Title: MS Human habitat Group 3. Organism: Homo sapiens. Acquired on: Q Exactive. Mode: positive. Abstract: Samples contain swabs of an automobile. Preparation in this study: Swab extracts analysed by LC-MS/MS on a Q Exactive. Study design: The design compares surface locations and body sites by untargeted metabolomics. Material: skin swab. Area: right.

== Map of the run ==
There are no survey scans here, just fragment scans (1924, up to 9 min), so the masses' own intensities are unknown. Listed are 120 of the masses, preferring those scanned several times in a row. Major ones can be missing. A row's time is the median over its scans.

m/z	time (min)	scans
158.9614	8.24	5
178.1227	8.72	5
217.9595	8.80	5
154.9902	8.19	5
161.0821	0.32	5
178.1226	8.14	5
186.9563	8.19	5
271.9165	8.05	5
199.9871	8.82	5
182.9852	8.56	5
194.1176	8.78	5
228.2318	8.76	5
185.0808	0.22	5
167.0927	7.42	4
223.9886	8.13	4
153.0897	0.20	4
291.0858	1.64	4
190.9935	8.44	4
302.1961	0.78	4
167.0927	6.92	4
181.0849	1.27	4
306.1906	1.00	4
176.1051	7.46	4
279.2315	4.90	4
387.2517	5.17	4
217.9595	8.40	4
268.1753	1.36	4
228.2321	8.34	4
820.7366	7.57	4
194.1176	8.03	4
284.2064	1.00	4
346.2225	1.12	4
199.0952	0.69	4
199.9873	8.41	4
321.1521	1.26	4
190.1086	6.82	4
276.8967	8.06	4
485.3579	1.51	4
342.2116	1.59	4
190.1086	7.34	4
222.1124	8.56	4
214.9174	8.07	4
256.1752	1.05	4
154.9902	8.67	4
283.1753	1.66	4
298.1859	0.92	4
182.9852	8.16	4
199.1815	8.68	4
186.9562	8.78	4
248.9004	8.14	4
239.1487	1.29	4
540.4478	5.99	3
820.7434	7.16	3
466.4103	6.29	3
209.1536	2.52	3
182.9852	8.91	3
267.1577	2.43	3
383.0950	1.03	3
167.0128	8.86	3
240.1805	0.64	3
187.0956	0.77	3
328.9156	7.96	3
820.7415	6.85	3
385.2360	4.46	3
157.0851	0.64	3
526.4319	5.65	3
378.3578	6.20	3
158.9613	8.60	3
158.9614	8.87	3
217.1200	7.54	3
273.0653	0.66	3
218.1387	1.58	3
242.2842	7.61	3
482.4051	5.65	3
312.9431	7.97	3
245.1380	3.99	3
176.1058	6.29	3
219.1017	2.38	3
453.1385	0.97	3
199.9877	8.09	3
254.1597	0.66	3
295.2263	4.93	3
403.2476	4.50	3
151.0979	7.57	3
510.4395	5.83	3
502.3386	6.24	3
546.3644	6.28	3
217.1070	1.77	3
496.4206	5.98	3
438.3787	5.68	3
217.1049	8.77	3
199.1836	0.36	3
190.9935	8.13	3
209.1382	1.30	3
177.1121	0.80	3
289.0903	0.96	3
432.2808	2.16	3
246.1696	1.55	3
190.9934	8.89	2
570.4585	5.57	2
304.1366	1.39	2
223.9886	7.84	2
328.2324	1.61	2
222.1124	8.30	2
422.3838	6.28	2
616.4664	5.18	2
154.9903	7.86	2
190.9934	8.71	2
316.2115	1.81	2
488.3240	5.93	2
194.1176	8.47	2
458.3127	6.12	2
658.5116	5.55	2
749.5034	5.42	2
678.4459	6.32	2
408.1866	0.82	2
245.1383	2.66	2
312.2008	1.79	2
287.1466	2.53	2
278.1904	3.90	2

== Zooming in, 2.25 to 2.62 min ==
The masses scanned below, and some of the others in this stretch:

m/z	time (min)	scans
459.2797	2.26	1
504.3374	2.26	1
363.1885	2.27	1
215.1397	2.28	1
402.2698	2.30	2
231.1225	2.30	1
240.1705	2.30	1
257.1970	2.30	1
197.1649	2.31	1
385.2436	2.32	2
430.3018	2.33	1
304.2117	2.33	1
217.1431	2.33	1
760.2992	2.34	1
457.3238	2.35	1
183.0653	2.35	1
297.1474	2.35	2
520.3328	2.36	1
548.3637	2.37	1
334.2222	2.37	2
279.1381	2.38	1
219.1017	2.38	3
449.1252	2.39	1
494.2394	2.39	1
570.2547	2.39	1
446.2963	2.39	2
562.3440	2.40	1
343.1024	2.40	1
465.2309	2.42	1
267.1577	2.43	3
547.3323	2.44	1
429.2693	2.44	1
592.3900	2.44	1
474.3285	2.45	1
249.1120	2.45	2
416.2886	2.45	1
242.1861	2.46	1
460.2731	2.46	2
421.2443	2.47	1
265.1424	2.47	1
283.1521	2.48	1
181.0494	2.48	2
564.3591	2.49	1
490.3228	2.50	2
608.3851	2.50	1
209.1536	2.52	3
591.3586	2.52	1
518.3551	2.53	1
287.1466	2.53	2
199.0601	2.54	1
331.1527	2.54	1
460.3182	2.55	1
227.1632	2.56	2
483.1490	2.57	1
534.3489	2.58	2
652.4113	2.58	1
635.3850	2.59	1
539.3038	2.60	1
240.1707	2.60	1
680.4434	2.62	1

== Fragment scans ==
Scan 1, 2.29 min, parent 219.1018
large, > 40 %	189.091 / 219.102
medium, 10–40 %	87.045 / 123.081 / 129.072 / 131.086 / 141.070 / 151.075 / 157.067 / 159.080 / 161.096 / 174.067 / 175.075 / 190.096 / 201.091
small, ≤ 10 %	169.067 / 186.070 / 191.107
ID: The ion is C13H15O3+.
Fragment ions: m/z 123.081 C8H11O+; m/z 131.086 C10H11+; m/z 141.070 C11H9+; m/z 151.075 C9H11O2+; m/z 159.080 C11H11O+; m/z 161.096 C11H13O+; m/z 174.067 C11H10O2+•; m/z 175.075 C11H11O2+; m/z 189.091 C12H13O2+; m/z 191.107 C12H15O2+; m/z 201.091 C13H13O2+; m/z 219.102 C13H15O3+ precursor

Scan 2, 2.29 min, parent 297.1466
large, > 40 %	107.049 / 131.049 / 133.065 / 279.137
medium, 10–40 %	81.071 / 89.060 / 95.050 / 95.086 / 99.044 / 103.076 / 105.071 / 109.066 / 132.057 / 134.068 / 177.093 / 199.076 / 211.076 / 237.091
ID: C19H21O3+; most likely C19H20O3 as [M+H]+. No structure assigned. This scan alone may not settle the call.
Fragment ions: m/z 95.050 C6H7O+; m/z 95.086 C7H11+; m/z 99.044 C5H7O2+; m/z 103.076 C5H11O2+; m/z 107.049 C7H7O+; m/z 131.049 C9H7O+; m/z 132.057 C9H8O+•; m/z 133.065 C9H9O+; m/z 199.076 C13H11O2+; m/z 211.076 C14H11O2+; m/z 237.091 C16H13O2+; m/z 279.137 C19H19O2+

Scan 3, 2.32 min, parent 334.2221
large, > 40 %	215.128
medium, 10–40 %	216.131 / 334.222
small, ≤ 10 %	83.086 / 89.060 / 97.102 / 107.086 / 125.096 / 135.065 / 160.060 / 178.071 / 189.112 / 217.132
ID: The ion is C16H32NO6+. This scan alone may not settle the call.
Fragment ions: m/z 97.102 C7H13+; m/z 125.096 C8H13O+; m/z 160.060 C6H10NO4+; m/z 215.128 C11H19O4+; m/z 334.222 C16H32NO6+ precursor

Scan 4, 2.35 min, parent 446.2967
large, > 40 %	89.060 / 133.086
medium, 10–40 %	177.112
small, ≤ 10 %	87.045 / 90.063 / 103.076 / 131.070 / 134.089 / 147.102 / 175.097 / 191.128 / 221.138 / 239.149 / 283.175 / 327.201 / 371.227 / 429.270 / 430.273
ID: C19H44NO10+; most likely C19H40O10 as [M+NH4]+. No structure assigned. Class: Organooxygen compounds.
Fragment ions: m/z 87.045 C4H7O2+; m/z 89.060 C4H9O2+; m/z 147.102 C7H15O3+; m/z 429.270 C19H41O10+
Candidates for C19H40O10 [M+NH4]+, with the chance of each: CC(O)COCCOCCOCCOCCOCCOCCOCCOCCO (27%); CC(CO)OCCOCCOCCOCCOCCOCCOCCOCCO (in silico) (9%); nonaethylene glycol monomethyl ether, COCCOCCOCCOCCOCCOCCOCCOCCOCCO (7%); OCCCOCCOCCOCCOCCOCCOCCOCCOCCO (in silico) (4%); not listed (53%)

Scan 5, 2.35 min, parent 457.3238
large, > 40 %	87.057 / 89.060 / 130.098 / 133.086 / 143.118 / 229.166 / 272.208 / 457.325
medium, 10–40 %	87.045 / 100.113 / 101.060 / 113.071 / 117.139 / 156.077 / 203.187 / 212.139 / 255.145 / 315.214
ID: The ion at 229.166 would be the monomer if this is a proton-bound dimer. Small ions: 156.077 C6H10N3O2+, 130.098 C5H12N3O+, 117.139 C6H17N2+, 113.071 C5H9N2O+, 101.060 C5H9O2+, 100.113 C6H14N+, 89.060 C4H9O2+, 87.045 C4H7O2+.

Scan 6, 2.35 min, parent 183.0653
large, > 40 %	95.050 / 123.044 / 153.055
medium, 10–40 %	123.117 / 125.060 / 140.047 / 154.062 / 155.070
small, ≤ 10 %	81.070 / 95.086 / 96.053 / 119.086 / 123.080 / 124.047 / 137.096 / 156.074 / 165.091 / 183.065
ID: C9H11O4+; most likely C9H10O4 as [M+H]+. No structure assigned.
Fragment ions: m/z 95.050 C6H7O+; m/z 95.086 C7H11+; m/z 123.044 C7H7O2+; m/z 125.060 C7H9O2+; m/z 140.047 C7H8O3+•; m/z 153.055 C8H9O3+; m/z 154.062 C8H10O3+•; m/z 155.070 C8H11O3+; m/z 183.065 C9H11O4+ precursor
Candidates for C9H10O4 [M+H]+, with the chance of each: Syringaldehyde, COc1cc(C=O)cc(OC)c1O (29%); 5-hydroxy-2,4-dimethoxybenzaldehyde, COc1cc(OC)c(C=O)cc1O (3%); 4-hydroxy-2,5-dimethoxybenzaldehyde, COc1cc(C=O)c(OC)cc1O (3%); not listed (65%)

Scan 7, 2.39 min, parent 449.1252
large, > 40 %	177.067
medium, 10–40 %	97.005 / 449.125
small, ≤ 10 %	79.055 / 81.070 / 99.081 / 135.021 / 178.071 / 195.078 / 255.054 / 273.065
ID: [M+H]+ of C15H31O9P3; best candidate, uncertain: CCC1(COP(C)(=O)OCC2(CC)COP(C)(=O)OC2)COP(C)(=O)OC1. Class: Organic phosphonic acids and derivatives.
Fragment ions: m/z 81.070 C6H9+; m/z 97.005 CH6O3P+; m/z 99.081 C6H11O+; m/z 177.067 C7H14O3P+; m/z 273.065 C8H19O6P2+; m/z 449.125 C15H32O9P3+ precursor
Candidates for C15H31O9P3 [M+H]+, with the chance of each: CCC1(COP(C)(=O)OCC2(CC)COP(C)(=O)OC2)COP(C)(=O)OC1 (68%); not listed (32%)

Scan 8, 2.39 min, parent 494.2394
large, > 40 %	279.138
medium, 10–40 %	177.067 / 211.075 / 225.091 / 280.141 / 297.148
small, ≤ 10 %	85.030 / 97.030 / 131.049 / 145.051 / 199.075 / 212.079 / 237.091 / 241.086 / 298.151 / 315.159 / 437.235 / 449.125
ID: C25H36NO9+; most likely C25H32O9 as [M+NH4]+. No structure assigned. Much of the strong signal is not assigned to this ion.

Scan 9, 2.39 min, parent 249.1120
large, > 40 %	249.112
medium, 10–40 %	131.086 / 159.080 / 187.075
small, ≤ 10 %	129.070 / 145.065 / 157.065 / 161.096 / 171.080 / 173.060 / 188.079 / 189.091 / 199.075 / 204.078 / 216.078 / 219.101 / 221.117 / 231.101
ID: The ion is C14H17O4+. May be an in-source fragment.
Fragment ions: m/z 129.070 C10H9+; m/z 131.086 C10H11+; m/z 145.065 C10H9O+; m/z 157.065 C11H9O+; m/z 159.080 C11H11O+; m/z 161.096 C11H13O+; m/z 171.080 C12H11O+; m/z 173.060 C11H9O2+; m/z 187.075 C12H11O2+; m/z 189.091 C12H13O2+; m/z 199.075 C13H11O2+; m/z 204.078 C12H12O3+•; m/z 216.078 C13H12O3+•; m/z 219.101 C13H15O3+; m/z 221.117 C13H17O3+; m/z 231.101 C14H15O3+; m/z 249.112 C14H17O4+ precursor

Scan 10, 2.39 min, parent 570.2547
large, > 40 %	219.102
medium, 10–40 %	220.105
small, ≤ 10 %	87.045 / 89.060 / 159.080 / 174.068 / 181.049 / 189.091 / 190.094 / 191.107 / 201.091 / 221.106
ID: [M+NH4]+ of C27H36O12; a weak lead is 5'-Methoxyisolariciresinol 3alpha-O-beta-glucopyranoside, COc1cc2c(cc1O)C(c1cc(OC)c(O)c(OC)c1)C(COC1OC(CO)C(O)C(O)C1O)C(CO)C2 or something close to it. Class: Lignan glycosides.
Fragment ions: m/z 181.049 C9H9O4+; m/z 189.091 C12H13O2+; m/z 219.102 C13H15O3+
Candidates for C27H36O12 [M+NH4]+, with the chance of each: 5'-Methoxyisolariciresinol 3alpha-O-beta-glucopyranoside, COc1cc2c(cc1O)C(c1cc(OC)c(O)c(OC)c1)C(COC1OC(CO)C(O)C(O)C1O)C(CO)C2 (18%); Lyoniside, COc1cc(C2c3c(cc(OC)c(O)c3OC)CC(CO)C2COC2OCC(O)C(O)C2O)cc(OC)c1O (13%); not listed (69%)

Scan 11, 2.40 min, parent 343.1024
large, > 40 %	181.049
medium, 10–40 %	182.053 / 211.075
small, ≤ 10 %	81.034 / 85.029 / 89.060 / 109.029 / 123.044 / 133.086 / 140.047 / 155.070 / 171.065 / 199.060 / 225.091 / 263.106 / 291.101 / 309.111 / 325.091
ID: [M+H-H2O]+ of C15H20O10; a weak lead is COc1cc(C(=O)OCC2OC(O)C(O)C(O)C2O)cc(OC)c1O or something close to it.
Fragment ions: m/z 81.034 C5H5O+; m/z 85.029 C4H5O2+; m/z 89.060 C4H9O2+; m/z 109.029 C6H5O2+; m/z 155.070 C8H11O3+; m/z 181.049 C9H9O4+; m/z 199.060 C9H11O5+; m/z 211.075 C14H11O2+; m/z 325.091 C15H17O8+
Candidates for C15H20O10 [M+H-H2O]+, with the chance of each: COc1cc(C(=O)OCC2OC(O)C(O)C(O)C2O)cc(OC)c1O (38%); Benzoic acid + 1O, 2MeO, O-Hex, COc1cc(C(=O)OC2OC(CO)C(O)C(O)C2O)cc(OC)c1O (6%); not listed (56%)

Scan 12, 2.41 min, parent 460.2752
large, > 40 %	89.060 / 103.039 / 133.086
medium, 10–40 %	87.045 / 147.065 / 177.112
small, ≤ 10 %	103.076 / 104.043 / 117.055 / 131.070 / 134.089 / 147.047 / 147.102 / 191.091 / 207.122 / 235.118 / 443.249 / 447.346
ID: C19H42NO11+; most likely C19H38O11 as [M+NH4]+. No structure assigned. Class: Carboxylic acids and derivatives.
Fragment ions: m/z 87.045 C4H7O2+; m/z 89.060 C4H9O2+; m/z 103.039 C4H7O3+; m/z 103.076 C5H11O2+; m/z 117.055 C5H9O3+; m/z 131.070 C6H11O3+; m/z 147.065 C6H11O4+; m/z 147.102 C7H15O3+; m/z 191.091 C8H15O5+; m/z 235.118 C10H19O6+; m/z 443.249 C19H39O11+
Candidates for C19H38O11 [M+NH4]+, with the chance of each: O=C(O)CCOCCOCCOCCOCCOCCOCCOCCOCCO (11%); COC(=O)COCCOCCOCCOCCOCCOCCOCCOCCO (9%); not listed (80%)

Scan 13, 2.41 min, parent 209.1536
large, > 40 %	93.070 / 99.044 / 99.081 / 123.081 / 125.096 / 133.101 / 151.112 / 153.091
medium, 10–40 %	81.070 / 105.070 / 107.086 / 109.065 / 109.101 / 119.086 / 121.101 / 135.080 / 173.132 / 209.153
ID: The ion is C13H21O2+.
Fragment ions: m/z 81.070 C6H9+; m/z 93.070 C7H9+; m/z 99.044 C5H7O2+; m/z 99.081 C6H11O+; m/z 105.070 C8H9+; m/z 107.086 C8H11+; m/z 109.065 C7H9O+; m/z 109.101 C8H13+; m/z 119.086 C9H11+; m/z 121.101 C9H13+; m/z 123.081 C8H11O+; m/z 125.096 C8H13O+; m/z 135.080 C9H11O+; m/z 151.112 C10H15O+; m/z 153.091 C9H13O2+; m/z 173.132 C13H17+; m/z 209.153 C13H21O2+ precursor

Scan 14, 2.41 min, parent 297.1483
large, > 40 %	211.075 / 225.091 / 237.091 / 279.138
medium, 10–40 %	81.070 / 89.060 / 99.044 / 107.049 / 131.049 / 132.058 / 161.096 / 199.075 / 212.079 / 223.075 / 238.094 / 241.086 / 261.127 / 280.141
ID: The ion is C19H21O3+.
Fragment ions: m/z 81.070 C6H9+; m/z 99.044 C5H7O2+; m/z 107.049 C7H7O+; m/z 131.049 C9H7O+; m/z 132.058 C9H8O+•; m/z 161.096 C11H13O+; m/z 199.075 C13H11O2+; m/z 211.075 C14H11O2+; m/z 223.075 C15H11O2+; m/z 225.091 C15H13O2+; m/z 237.091 C16H13O2+; m/z 241.086 C15H13O3+; m/z 261.127 C19H17O+; m/z 279.138 C19H19O2+

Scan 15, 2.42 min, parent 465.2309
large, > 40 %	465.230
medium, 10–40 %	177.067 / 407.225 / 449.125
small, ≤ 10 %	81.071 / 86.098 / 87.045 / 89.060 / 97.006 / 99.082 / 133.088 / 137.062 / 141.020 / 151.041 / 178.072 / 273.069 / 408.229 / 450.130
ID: C19H38NaO11+; most likely C19H38O11 as [M+Na]+. No structure assigned. This ion alone may not settle the call.
Fragment ions: m/z 81.071 C6H9+; m/z 89.060 C4H9O2+; m/z 407.225 C17H36NaO9+; m/z 465.230 C19H38NaO11+ precursor

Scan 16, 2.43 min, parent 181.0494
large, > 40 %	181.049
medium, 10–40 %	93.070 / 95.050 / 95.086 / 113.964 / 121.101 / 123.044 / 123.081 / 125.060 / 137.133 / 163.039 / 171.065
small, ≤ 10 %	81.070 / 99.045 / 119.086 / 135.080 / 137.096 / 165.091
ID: The ion is C9H9O4+. May be an in-source fragment.

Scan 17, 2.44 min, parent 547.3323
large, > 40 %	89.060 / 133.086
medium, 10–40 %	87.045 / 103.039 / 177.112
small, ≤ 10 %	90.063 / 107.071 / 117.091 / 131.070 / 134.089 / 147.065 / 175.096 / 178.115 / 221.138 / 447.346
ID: Likely dodecaethylene glycol, OCCOCCOCCOCCOCCOCCOCCOCCOCCOCCOCCOCCO (C24H50O13, [M+H]+). Class: Organooxygen compounds.
Fragment ions: m/z 87.045 C4H7O2+; m/z 89.060 C4H9O2+ (*CCOCCO); m/z 103.039 C4H7O3+
Candidates for C24H50O13 [M+H]+, with the chance of each: dodecaethylene glycol, OCCOCCOCCOCCOCCOCCOCCOCCOCCOCCOCCOCCO (83%); not listed (17%)

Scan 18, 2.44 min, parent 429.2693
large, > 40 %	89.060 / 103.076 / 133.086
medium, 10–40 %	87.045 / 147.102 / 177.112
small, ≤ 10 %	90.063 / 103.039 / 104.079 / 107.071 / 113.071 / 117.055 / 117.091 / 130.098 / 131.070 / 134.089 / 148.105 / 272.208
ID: Appears at about the same time as scan 4, and together they fit one molecule, C19H40O10, as [M+NH4]+ there and [M+H]+ here. Likely nonaethylene glycol monomethyl ether, COCCOCCOCCOCCOCCOCCOCCOCCOCCO (C19H40O10, [M+H]+). Class: Organooxygen compounds.
Fragment ions: m/z 87.045 C4H7O2+; m/z 89.060 C4H9O2+; m/z 103.039 C4H7O3+; m/z 103.076 C5H11O2+ (*CCOCCOC); m/z 147.102 C7H15O3+ (*CCOCCOCCOC)
Candidates for C19H40O10 [M+H]+, with the chance of each: nonaethylene glycol monomethyl ether, COCCOCCOCCOCCOCCOCCOCCOCCOCCO (76%); not listed (24%)

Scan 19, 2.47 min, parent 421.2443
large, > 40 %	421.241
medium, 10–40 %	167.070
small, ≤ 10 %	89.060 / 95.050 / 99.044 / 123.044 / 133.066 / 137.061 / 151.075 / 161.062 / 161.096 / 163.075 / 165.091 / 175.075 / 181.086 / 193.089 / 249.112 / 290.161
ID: Small ions: 99.044 C5H7O2+, 95.050 C6H7O+, 89.060 C4H9O2+.

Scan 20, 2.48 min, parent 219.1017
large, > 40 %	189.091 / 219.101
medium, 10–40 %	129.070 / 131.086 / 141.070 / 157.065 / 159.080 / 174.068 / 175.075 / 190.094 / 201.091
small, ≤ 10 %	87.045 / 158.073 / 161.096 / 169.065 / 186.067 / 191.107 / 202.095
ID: The ion is C13H15O3+.
Fragment ions: m/z 87.045 C4H7O2+; m/z 129.070 C10H9+; m/z 131.086 C10H11+; m/z 141.070 C11H9+; m/z 157.065 C11H9O+; m/z 159.080 C11H11O+; m/z 161.096 C11H13O+; m/z 169.065 C12H9O+; m/z 174.068 C11H10O2+•; m/z 186.067 C12H10O2+•; m/z 189.091 C12H13O2+; m/z 191.107 C12H15O2+; m/z 201.091 C13H13O2+; m/z 219.101 C13H15O3+ precursor

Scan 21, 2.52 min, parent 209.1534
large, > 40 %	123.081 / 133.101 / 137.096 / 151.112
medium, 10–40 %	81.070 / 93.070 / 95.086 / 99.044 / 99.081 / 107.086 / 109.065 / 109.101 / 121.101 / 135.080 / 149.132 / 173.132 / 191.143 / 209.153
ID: The ion is C13H21O2+.
Fragment ions: m/z 81.070 C6H9+; m/z 93.070 C7H9+; m/z 95.086 C7H11+; m/z 99.044 C5H7O2+; m/z 99.081 C6H11O+; m/z 107.086 C8H11+; m/z 109.065 C7H9O+; m/z 109.101 C8H13+; m/z 121.101 C9H13+; m/z 123.081 C8H11O+; m/z 135.080 C9H11O+; m/z 137.096 C9H13O+; m/z 149.132 C11H17+; m/z 151.112 C10H15O+; m/z 173.132 C13H17+; m/z 191.143 C13H19O+; m/z 209.153 C13H21O2+ precursor

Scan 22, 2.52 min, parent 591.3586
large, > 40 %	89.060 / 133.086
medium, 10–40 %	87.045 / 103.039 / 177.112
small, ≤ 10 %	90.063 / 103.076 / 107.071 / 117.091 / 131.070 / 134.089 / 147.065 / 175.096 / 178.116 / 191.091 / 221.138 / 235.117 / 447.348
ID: C26H54O14, seen as [M+H]+. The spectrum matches HO-PEG13-OH, OCCOCCOCCOCCOCCOCCOCCOCCOCCOCCOCCOCCOCCO (MSI level 2).
Fragment ions: m/z 87.045 C4H7O2+; m/z 89.060 C4H9O2+ (*CCOCCO); m/z 117.091 C6H13O2+; m/z 131.070 C6H11O3+; m/z 175.096 C8H15O4+; m/z 221.138 C10H21O5+ (*CCOCCOCCOCCOCCO)

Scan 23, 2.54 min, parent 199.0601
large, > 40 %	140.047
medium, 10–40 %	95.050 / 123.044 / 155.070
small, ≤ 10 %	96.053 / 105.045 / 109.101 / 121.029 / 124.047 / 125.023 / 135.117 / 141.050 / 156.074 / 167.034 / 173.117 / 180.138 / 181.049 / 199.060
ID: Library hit: Syringic acid; C9H10O5; [M+H]+; COc1cc(C(=O)O)cc(OC)c1O. Belongs to Benzenoids / Benzene and substituted derivatives.
Fragment ions: m/z 95.050 C6H7O+; m/z 121.029 C7H5O2+; m/z 123.044 C7H7O2+; m/z 125.023 C6H5O3+; m/z 140.047 C7H8O3+•; m/z 155.070 C8H11O3+; m/z 167.034 C8H7O4+; m/z 181.049 C9H9O4+; m/z 199.060 C9H11O5+ precursor

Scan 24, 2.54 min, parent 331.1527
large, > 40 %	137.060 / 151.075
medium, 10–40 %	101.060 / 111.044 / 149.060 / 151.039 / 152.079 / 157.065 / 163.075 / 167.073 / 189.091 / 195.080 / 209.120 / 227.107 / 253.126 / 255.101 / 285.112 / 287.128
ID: C19H23O5+; most likely C19H22O5 as [M+H]+. No structure assigned.
Fragment ions: m/z 101.060 C5H9O2+; m/z 111.044 C6H7O2+; m/z 137.060 C8H9O2+; m/z 149.060 C9H9O2+; m/z 151.039 C8H7O3+; m/z 151.075 C9H11O2+; m/z 157.065 C11H9O+; m/z 163.075 C10H11O2+; m/z 189.091 C12H13O2+; m/z 195.080 C14H11O+; m/z 227.107 C15H15O2+; m/z 255.101 C16H15O3+; m/z 285.112 C17H17O4+; m/z 287.128 C17H19O4+

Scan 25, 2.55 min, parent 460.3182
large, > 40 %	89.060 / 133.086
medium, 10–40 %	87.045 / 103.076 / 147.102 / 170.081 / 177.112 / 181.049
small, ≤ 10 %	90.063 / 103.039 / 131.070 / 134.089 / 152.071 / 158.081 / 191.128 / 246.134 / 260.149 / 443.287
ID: Small ions: 103.076 C5H11O2+, 103.039 C4H7O3+, 89.060 C4H9O2+, 87.045 C4H7O2+. Candidate ion formulas, none certain: C24H47NO5P+, score 0.25.

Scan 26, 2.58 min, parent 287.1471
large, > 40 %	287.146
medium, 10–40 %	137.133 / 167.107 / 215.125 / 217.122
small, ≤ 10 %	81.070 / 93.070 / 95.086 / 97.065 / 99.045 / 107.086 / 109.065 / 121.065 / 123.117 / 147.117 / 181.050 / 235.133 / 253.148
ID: C12H24NaO6+; most likely C12H24O6 as [M+Na]+. No structure assigned.
Fragment ions: m/z 81.070 C6H9+; m/z 93.070 C7H9+; m/z 95.086 C7H11+; m/z 97.065 C6H9O+; m/z 99.045 C5H7O2+; m/z 107.086 C8H11+; m/z 109.065 C7H9O+; m/z 121.065 C8H9O+; m/z 123.117 C9H15+; m/z 137.133 C10H17+; m/z 147.117 C11H15+; m/z 167.107 C10H15O2+; m/z 215.125 C9H20NaO4+; m/z 287.146 C12H24NaO6+ precursor
Candidates for C12H24O6 [M+Na]+, with the chance of each: 3-[2-[2-(2-propoxyethoxy)ethoxy]ethoxy]propanoic acid, CCCOCCOCCOCCOCCC(=O)O (14%); not listed (86%)

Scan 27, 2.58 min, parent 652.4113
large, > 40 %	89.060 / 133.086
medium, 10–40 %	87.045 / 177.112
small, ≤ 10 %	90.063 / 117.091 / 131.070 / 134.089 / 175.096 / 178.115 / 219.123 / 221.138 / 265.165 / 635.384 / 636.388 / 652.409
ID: Level 3: C28H58O15 | [M+NH4]+ | HO-PEG14-OH or isomer | OCCOCCOCCOCCOCCOCCOCCOCCOCCOCCOCCOCCOCCOCCO.
Fragment ions: m/z 87.045 C4H7O2+; m/z 89.060 C4H9O2+; m/z 117.091 C6H13O2+; m/z 131.070 C6H11O3+; m/z 175.096 C8H15O4+; m/z 221.138 C10H21O5+; m/z 652.409 C28H62NO15+ precursor

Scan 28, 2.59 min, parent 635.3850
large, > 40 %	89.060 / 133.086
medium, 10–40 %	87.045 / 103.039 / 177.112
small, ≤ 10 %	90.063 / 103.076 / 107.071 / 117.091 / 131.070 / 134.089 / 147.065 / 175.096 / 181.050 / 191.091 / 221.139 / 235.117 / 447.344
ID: Comes out with scan 27, and together they fit one molecule, C28H58O15, as [M+NH4]+ there and [M+H]+ here. Likely HO-PEG14-OH, OCCOCCOCCOCCOCCOCCOCCOCCOCCOCCOCCOCCOCCOCCO (C28H58O15, [M+H]+). Class: Organooxygen compounds.
Fragment ions: m/z 87.045 C4H7O2+; m/z 89.060 C4H9O2+ (*CCOCCO); m/z 103.039 C4H7O3+; m/z 131.070 C6H11O3+
Candidates for C28H58O15 [M+H]+, with the chance of each: HO-PEG14-OH, OCCOCCOCCOCCOCCOCCOCCOCCOCCOCCOCCOCCOCCOCCO (82%); not listed (18%)

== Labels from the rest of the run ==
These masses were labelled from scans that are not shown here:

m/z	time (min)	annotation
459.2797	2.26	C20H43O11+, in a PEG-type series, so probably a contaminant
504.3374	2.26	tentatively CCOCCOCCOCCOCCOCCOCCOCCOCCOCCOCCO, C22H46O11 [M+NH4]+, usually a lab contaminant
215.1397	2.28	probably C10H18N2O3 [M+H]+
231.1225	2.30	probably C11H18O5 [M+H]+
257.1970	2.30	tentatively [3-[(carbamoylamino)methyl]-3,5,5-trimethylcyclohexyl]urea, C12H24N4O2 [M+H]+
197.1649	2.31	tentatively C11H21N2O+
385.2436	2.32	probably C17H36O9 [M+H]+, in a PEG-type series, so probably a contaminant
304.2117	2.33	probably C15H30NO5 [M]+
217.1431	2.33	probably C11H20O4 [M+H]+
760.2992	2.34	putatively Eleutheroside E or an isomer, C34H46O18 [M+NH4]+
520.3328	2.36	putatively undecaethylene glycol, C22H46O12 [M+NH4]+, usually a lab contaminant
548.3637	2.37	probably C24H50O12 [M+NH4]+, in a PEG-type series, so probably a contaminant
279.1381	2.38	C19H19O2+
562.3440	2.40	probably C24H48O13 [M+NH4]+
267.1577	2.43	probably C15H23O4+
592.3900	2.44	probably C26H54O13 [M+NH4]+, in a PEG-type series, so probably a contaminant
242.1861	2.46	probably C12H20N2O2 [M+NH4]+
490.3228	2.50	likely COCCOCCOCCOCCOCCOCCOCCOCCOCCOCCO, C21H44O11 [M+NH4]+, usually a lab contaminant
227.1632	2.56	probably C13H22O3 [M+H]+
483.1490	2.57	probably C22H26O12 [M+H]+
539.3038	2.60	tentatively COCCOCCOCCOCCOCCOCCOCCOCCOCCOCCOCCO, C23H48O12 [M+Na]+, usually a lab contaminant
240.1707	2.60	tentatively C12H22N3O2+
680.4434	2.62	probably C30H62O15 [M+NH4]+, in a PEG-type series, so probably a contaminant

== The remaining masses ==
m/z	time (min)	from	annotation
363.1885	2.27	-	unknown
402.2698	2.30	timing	probably [M+NH4]+ of the molecule that gives 385.2436 (C17H36O9), in a PEG-type series, so probably a contaminant
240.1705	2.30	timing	probably [M+H-NH3]+ of the molecule that gives 257.1970 (C12H24N4O2)
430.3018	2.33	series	probably an ethoxylated polymer, one of a series with steps of C2H4O
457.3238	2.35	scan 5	unknown
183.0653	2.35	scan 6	probably C9H10O4 [M+H]+
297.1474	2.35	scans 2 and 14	probably C19H20O3 [M+H]+
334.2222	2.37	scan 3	probably C16H32NO6+
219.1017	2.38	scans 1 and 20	C13H15O3+
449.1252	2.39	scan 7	tentatively CCC1(COP(C)(=O)OCC2(CC)COP(C)(=O)OC2)COP(C)(=O)OC1, C15H31O9P3 [M+H]+, usually a lab contaminant
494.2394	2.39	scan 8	probably C25H32O9 [M+NH4]+ (the spectrum may be mixed)
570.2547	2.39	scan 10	tentatively 5'-Methoxyisolariciresinol 3alpha-O-beta-glucopyranoside or an isomer, C27H36O12 [M+NH4]+
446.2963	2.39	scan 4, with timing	probably [M+NH4]+ of the molecule that gives 429.2693 (likely nonaethylene glycol monomethyl ether), usually a lab contaminant
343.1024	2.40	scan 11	tentatively COc1cc(C(=O)OCC2OC(O)C(O)C(O)C2O)cc(OC)c1O or an isomer, C15H20O10 [M+H-H2O]+
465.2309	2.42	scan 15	probably C19H38O11 [M+Na]+
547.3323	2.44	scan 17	likely dodecaethylene glycol, C24H50O13 [M+H]+, usually a lab contaminant
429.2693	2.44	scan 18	likely nonaethylene glycol monomethyl ether, C19H40O10 [M+H]+, usually a lab contaminant
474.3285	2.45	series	probably an ethoxylated polymer, one of a series with steps of C2H4O
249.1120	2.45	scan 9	C14H17O4+
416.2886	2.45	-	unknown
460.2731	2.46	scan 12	probably C19H38O11 [M+NH4]+
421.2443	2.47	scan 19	unknown
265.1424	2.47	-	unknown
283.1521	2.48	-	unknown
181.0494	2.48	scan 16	probably C9H9O4+
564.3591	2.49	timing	probably [M+NH4]+ of the molecule that gives 547.3323 (likely dodecaethylene glycol), usually a lab contaminant
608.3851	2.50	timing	probably [M+NH4]+ of the molecule that gives 591.3586 (putatively HO-PEG13-OH), usually a lab contaminant
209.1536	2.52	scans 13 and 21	C13H21O2+
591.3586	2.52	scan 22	putatively HO-PEG13-OH, C26H54O14 [M+H]+, usually a lab contaminant
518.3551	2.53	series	probably an ethoxylated polymer, one of a series with steps of C2H4O
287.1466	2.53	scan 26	probably C12H24O6 [M+Na]+
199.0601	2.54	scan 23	putatively Syringic acid, C9H10O5 [M+H]+
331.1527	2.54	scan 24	probably C19H22O5 [M+H]+
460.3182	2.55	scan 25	unknown
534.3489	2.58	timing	probably [M+NH4]+ of the molecule that gives 539.3038 (tentatively COCCOCCOCCOCCOCCOCCOCCOCCOCCOCCOCCO), usually a lab contaminant
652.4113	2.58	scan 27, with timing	probably [M+NH4]+ of the molecule that gives 635.3850 (likely HO-PEG14-OH), usually a lab contaminant
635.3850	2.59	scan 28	likely HO-PEG14-OH, C28H58O15 [M+H]+, usually a lab contaminant

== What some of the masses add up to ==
- At 2.30 min, 2 masses probably come from one molecule, tentatively [3-[(carbamoylamino)methyl]-3,5,5-trimethylcyclohexyl]urea (C12H24N4O2): 257.1970 [M+H]+ and 240.1705 [M+H-NH3]+.
- At 2.32 min, 2 masses probably come from one molecule, C17H36O9, in a PEG-type series, so probably a contaminant: 385.2436 [M+H]+ and 402.2698 [M+NH4]+.
- At 2.44 min, 2 masses probably come from one molecule, likely dodecaethylene glycol (C24H50O13), usually a lab contaminant: 547.3323 [M+H]+ and 564.3591 [M+NH4]+.
- At 2.44 min, 2 masses probably come from one molecule, likely nonaethylene glycol monomethyl ether (C19H40O10), usually a lab contaminant: 429.2693 [M+H]+ and 446.2963 [M+NH4]+.
- At 2.52 min, 2 masses probably come from one molecule, putatively HO-PEG13-OH (C26H54O14), usually a lab contaminant: 591.3586 [M+H]+ and 608.3851 [M+NH4]+.
- At 2.59 min, 2 masses probably come from one molecule, likely HO-PEG14-OH (C28H58O15), usually a lab contaminant: 635.3850 [M+H]+ and 652.4113 [M+NH4]+.
- At 2.60 min, 2 masses probably come from one molecule, tentatively COCCOCCOCCOCCOCCOCCOCCOCCOCCOCCOCCO (C23H48O12), usually a lab contaminant: 539.3038 [M+Na]+ and 534.3489 [M+NH4]+.